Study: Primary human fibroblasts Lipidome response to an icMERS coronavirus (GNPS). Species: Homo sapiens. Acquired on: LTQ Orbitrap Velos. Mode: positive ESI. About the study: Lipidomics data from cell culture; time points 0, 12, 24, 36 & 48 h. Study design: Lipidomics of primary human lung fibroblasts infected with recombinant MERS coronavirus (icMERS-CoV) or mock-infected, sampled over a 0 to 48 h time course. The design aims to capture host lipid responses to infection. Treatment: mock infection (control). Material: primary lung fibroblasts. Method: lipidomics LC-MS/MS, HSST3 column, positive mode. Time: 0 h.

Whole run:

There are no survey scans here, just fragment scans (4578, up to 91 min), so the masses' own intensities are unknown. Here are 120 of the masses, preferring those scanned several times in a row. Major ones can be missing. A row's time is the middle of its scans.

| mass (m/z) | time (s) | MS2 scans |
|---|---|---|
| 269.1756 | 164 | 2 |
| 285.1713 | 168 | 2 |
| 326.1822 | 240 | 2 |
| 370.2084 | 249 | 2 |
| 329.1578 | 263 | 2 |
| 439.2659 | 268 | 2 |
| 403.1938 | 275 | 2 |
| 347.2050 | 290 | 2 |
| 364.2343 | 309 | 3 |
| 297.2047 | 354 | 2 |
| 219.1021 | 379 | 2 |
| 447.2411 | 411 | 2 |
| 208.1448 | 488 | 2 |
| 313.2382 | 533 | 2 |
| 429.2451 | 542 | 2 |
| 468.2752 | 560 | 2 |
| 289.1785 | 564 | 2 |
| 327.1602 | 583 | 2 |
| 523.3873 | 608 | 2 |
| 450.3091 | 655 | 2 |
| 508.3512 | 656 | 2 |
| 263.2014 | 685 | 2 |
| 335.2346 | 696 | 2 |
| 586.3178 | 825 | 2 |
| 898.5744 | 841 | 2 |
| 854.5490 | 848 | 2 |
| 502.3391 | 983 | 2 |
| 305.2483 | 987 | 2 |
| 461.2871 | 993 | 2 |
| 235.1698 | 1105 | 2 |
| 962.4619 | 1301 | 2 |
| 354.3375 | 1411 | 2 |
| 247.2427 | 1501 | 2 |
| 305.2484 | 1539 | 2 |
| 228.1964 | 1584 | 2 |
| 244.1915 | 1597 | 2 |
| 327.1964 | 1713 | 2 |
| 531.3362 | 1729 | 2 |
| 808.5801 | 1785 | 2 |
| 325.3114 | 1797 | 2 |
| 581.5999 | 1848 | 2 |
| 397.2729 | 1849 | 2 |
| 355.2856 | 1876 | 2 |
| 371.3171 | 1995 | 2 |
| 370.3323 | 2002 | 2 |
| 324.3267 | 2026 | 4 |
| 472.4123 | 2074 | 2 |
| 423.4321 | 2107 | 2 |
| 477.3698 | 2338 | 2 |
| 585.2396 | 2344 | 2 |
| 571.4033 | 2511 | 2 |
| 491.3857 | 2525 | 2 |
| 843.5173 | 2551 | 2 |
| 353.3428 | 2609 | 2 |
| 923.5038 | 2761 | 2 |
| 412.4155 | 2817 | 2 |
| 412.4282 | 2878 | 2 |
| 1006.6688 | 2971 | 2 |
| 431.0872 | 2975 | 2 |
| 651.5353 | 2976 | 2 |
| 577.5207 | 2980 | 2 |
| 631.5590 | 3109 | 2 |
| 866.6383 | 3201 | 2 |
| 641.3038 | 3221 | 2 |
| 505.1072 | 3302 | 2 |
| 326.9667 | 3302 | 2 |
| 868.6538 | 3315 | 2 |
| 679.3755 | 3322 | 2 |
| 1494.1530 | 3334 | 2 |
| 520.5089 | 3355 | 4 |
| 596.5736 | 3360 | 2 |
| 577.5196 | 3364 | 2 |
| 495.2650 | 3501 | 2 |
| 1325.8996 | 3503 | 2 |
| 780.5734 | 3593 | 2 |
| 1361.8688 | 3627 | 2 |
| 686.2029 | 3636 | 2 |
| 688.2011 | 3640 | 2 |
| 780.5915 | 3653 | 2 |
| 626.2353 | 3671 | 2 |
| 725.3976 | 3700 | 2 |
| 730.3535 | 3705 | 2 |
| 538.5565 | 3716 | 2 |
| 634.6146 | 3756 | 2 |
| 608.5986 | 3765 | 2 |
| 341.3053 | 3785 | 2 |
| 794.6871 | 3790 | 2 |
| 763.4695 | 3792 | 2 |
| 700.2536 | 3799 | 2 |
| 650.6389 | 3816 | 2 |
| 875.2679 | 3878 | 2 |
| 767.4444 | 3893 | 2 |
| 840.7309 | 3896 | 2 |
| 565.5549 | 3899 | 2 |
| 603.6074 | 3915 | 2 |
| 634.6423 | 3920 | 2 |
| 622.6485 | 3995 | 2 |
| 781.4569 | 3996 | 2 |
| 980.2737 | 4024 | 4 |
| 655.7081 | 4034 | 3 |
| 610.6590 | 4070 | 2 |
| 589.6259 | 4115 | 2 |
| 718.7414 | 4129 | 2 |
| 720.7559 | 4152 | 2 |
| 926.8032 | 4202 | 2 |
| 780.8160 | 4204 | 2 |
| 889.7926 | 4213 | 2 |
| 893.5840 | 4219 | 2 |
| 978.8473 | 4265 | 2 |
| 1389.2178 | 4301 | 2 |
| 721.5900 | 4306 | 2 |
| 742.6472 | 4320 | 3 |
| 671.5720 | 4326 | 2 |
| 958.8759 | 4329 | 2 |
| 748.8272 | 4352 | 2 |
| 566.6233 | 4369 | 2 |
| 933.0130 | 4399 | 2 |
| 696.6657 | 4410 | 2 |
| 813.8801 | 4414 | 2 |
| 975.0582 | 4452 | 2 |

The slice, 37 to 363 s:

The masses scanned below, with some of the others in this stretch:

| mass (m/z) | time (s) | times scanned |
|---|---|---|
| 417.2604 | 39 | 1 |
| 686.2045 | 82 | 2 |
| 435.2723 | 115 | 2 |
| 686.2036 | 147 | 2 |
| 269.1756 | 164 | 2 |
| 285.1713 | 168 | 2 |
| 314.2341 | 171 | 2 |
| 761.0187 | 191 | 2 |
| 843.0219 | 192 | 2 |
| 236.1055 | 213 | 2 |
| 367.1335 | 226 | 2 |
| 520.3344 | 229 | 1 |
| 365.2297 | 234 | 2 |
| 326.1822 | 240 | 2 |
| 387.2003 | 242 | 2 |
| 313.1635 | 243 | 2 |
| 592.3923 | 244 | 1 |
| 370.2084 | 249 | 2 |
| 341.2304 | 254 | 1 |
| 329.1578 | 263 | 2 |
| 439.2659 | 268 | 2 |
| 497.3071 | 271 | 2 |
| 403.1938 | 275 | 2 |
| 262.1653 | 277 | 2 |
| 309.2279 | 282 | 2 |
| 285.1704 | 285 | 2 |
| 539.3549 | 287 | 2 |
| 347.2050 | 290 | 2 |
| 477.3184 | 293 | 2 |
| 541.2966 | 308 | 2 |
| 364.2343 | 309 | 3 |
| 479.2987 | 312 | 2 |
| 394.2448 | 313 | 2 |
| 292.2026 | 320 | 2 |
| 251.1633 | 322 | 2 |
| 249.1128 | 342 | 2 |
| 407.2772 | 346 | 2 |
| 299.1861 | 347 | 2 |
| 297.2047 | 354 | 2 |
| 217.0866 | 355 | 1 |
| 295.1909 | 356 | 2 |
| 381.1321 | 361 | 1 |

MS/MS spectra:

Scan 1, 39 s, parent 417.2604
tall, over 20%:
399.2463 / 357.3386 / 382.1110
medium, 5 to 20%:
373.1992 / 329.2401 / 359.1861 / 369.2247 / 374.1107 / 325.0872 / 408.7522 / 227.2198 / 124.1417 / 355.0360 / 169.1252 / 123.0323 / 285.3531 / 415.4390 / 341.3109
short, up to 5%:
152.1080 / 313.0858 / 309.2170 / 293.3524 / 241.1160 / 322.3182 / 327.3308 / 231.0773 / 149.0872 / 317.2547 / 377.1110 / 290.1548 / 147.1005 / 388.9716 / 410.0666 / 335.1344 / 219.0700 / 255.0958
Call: Candidate ion formulas, none certain: C20H37N2O7+ 0.42. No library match.

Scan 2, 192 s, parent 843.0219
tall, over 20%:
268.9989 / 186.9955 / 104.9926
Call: Reads as salt cluster ion (C20H30O20Na11+).

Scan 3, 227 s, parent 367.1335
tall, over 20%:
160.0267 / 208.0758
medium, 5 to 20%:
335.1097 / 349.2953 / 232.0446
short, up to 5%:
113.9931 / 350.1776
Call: [M+H]+ of C17H22N2O5S; best candidate, uncertain: COC(=O)C(NC(=O)Cc1ccccc1)C1NC(C(=O)O)C(C)(C)S1. A better scan would help confirm this.
Assigned peaks:
- 232.0446 = C12H10NO2S+
- 208.0758 = C14H10NO+
Structure candidates for C17H22N2O5S [M+H]+, most likely first:
- COC(=O)C(NC(=O)Cc1ccccc1)C1NC(C(=O)O)C(C)(C)S1: 67%
- none of these: 33%

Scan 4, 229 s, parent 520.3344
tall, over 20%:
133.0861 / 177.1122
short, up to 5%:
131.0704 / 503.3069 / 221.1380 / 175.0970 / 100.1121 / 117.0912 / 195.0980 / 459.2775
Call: [M+NH4]+ of C22H46O12, probably undecaethylene glycol, OCCOCCOCCOCCOCCOCCOCCOCCOCCOCCOCCO. Class: Organooxygen compounds.
Assigned peaks:
- 177.1122 = C8H17O4+ (piece *CCOCCOCCOCCO)
- 133.0861 = C6H13O3+ (piece *CCOCCOCCO)
- 131.0704 = C6H11O3+
Structure candidates for C22H46O12 [M+NH4]+, most likely first:
- undecaethylene glycol, OCCOCCOCCOCCOCCOCCOCCOCCOCCOCCOCCO: 87%
- none of these: 13%

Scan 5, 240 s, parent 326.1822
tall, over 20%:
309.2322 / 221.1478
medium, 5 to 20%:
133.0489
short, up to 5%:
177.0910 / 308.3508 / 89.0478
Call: Composition C13H28NO8+; not identified further. A better scan would help confirm this. Much of the strong signal is not assigned to this ion.

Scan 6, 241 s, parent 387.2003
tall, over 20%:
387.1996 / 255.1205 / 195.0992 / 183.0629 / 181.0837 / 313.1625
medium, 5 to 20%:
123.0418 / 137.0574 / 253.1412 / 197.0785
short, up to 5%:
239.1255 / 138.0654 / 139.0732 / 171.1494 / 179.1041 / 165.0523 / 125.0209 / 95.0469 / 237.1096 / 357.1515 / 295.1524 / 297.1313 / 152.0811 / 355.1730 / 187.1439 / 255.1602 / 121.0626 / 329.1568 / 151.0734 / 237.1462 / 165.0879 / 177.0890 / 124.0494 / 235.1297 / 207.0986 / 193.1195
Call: Ion C17H32NaO8+, likely [M+Na]+ of C17H32O8; structure open.
Assigned peaks:
- 387.1996 = precursor
- 255.1205 = C11H20NaO5+
- 253.1412 = C12H22NaO4+
- 239.1255 = C11H20NaO4+
- 197.0785 = C8H14NaO4+
- 195.0992 = C9H16NaO3+
- 183.0629 = C7H12NaO4+
- 181.0837 = C8H14NaO3+
- 139.0732 = C6H12NaO2+
- 137.0574 = C6H10NaO2+
- 123.0418 = C5H8NaO2+

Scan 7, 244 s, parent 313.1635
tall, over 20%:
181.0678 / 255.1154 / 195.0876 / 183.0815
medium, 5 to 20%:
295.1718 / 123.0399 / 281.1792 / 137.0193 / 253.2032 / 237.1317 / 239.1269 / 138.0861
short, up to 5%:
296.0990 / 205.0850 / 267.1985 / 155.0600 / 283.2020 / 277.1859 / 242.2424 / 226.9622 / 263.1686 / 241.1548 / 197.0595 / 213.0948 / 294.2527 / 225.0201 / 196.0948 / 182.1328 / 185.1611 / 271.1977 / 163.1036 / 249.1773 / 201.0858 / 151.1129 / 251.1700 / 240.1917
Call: Tentative composition C14H26NaO6+. A better scan would help confirm this.

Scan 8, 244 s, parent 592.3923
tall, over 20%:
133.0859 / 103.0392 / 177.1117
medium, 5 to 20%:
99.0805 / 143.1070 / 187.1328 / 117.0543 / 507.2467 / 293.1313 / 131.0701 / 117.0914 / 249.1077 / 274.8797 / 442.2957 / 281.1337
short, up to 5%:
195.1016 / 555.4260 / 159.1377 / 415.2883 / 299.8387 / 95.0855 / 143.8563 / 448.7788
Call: Tentative composition C26H58NO13+.
Assigned peaks:
- 195.1016 = C11H15O3+
- 187.1328 = C10H19O3+
- 177.1117 = C8H17O4+
- 159.1377 = C9H19O2+
- 143.1070 = C8H15O2+
- 133.0859 = C6H13O3+
- 131.0701 = C6H11O3+
- 117.0914 = C6H13O2+
- 117.0543 = C5H9O3+
- 103.0392 = C4H7O3+
- 99.0805 = C6H11O+
- 95.0855 = C7H11+
Structure candidates for C26H54O13 [M+NH4]+, most likely first:
- OCCOCCOCCOCCOCCOCCCCOCCOCCOCCOCCOCCOCCO: 15%
- none of these: 85%

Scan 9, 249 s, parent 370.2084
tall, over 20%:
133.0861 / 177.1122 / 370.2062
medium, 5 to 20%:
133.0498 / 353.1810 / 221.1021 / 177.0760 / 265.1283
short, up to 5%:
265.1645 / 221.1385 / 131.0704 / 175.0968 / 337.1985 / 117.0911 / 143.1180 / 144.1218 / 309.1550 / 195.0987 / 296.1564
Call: Neutral losses: NH3 to 353.1810. Candidate ion formulas, none certain: C15H32NO9+ 0.67. If right, neutral C15H28O9, [M+NH4]+. If C15H32NO9+: assigned product ions: 353.1810 C15H29O9+, 265.1645 C12H25O6+, 265.1283 C11H21O7+, 221.1021 C9H17O6+, 177.1122 C8H17O4+, 177.0760 C7H13O5+, 133.0861 C6H13O3+, 133.0498 C5H9O4+. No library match.

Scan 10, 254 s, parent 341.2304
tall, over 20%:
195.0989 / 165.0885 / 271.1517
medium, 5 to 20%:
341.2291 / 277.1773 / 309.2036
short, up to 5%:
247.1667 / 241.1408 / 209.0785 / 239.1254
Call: No formula scored well. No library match.

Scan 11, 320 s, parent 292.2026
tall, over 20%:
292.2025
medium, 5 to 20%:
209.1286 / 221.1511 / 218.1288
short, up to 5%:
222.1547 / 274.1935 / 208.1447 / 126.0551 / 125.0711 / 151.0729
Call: C16H26N3O2+ fits the precursor's mass; [M+H]+ of C16H25N3O2. Structure not assigned.
Assigned peaks:
- 292.2025 = precursor
- 274.1935 = C16H24N3O+
- 221.1511 = C12H19N3O+•
- 218.1288 = C12H16N3O+
- 209.1286 = C11H17N2O2+
- 208.1447 = C11H18N3O+
- 126.0551 = C6H8NO2+
- 125.0711 = C6H9N2O+

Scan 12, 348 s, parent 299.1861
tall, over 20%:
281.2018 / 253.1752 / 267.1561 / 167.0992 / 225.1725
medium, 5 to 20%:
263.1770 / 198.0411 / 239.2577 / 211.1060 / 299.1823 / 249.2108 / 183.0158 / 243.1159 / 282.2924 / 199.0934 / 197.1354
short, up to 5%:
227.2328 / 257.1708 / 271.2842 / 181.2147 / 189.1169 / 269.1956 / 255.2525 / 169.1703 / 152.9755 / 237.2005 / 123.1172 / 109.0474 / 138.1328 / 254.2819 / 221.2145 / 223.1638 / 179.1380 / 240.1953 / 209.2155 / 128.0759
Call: Tentative composition C16H27O5+. A better scan would help confirm this. Much of the strong signal is not assigned to this ion.

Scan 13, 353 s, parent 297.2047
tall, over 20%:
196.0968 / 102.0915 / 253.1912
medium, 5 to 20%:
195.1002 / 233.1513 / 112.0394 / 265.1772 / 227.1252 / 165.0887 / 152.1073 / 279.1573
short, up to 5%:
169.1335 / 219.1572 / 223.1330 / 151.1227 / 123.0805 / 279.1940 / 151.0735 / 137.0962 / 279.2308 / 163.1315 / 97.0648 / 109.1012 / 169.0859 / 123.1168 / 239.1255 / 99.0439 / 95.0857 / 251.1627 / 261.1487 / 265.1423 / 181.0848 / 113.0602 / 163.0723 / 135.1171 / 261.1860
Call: Neutral losses: CH4O to 265.1772. No formula scored well. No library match.

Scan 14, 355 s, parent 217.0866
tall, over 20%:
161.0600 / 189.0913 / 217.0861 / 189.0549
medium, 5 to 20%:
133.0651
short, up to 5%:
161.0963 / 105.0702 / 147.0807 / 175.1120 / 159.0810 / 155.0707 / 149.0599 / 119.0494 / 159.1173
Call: Composition C13H13O3+; not identified further.
Assigned peaks:
- 217.0861 = precursor
- 189.0913 = C12H13O2+
- 189.0549 = C11H9O3+
- 161.0600 = C10H9O2+
- 133.0651 = C9H9O+

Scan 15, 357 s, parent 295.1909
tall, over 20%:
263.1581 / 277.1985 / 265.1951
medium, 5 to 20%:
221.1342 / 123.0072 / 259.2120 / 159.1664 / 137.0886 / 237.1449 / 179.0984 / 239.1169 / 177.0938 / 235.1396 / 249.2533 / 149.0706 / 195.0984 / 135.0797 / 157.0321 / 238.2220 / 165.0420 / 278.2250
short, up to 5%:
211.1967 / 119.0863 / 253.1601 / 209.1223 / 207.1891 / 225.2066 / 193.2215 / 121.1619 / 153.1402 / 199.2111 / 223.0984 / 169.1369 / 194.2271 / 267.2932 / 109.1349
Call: Tentative composition C17H27O4+. Much of the strong signal is not assigned to this ion.

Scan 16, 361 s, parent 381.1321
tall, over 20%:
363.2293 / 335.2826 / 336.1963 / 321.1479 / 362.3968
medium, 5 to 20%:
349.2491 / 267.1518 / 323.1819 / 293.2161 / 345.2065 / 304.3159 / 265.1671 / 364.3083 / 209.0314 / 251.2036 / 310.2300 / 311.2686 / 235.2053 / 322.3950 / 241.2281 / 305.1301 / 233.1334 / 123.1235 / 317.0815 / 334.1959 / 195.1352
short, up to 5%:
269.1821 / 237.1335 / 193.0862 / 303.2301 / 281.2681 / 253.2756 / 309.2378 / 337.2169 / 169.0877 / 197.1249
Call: Tentative composition C20H22NaO6+. A better scan would help confirm this.

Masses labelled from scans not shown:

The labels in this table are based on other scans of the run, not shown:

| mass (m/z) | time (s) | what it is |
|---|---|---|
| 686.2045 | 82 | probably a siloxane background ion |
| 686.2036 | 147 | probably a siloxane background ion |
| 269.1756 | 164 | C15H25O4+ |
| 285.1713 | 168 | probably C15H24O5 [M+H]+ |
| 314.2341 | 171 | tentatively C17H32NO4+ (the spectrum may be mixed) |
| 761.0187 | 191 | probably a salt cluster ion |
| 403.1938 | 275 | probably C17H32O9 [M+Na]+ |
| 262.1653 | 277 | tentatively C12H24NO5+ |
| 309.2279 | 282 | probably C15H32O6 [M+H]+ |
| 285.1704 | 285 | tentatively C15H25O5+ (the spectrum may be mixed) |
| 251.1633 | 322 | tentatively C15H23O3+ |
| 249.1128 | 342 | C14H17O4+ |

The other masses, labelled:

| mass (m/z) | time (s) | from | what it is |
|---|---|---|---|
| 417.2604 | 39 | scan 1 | unlabelled |
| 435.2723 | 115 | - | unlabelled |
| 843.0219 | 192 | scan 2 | probably a salt cluster ion |
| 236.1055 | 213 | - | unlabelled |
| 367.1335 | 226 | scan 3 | tentatively COC(=O)C(NC(=O)Cc1ccccc1)C1NC(C(=O)O)C(C)(C)S1, C17H22N2O5S [M+H]+ |
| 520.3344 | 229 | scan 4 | likely undecaethylene glycol, C22H46O12 [M+NH4]+, usually a lab contaminant |
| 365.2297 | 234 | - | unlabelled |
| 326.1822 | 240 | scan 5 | probably C13H28NO8+ (the spectrum may be mixed) |
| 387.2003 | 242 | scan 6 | probably C17H32O8 [M+Na]+ |
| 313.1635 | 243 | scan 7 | tentatively C14H26NaO6+ |
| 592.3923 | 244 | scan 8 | tentatively C26H58NO13+ |
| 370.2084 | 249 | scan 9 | unlabelled |
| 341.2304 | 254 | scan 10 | unlabelled |
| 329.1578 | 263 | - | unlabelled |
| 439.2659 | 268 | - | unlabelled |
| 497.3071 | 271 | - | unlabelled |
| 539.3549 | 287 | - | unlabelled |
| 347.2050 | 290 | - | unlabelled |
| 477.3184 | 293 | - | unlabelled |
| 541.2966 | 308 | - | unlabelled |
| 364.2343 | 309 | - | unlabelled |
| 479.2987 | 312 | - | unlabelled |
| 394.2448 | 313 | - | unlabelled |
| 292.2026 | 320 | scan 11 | probably C16H25N3O2 [M+H]+ |
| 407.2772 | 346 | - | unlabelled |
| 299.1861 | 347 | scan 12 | tentatively C16H27O5+ (the spectrum may be mixed) |
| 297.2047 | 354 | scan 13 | unlabelled |
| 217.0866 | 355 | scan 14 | C13H13O3+ |
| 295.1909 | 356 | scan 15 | tentatively C17H27O4+ (the spectrum may be mixed) |
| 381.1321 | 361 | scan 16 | tentatively C20H22NaO6+ |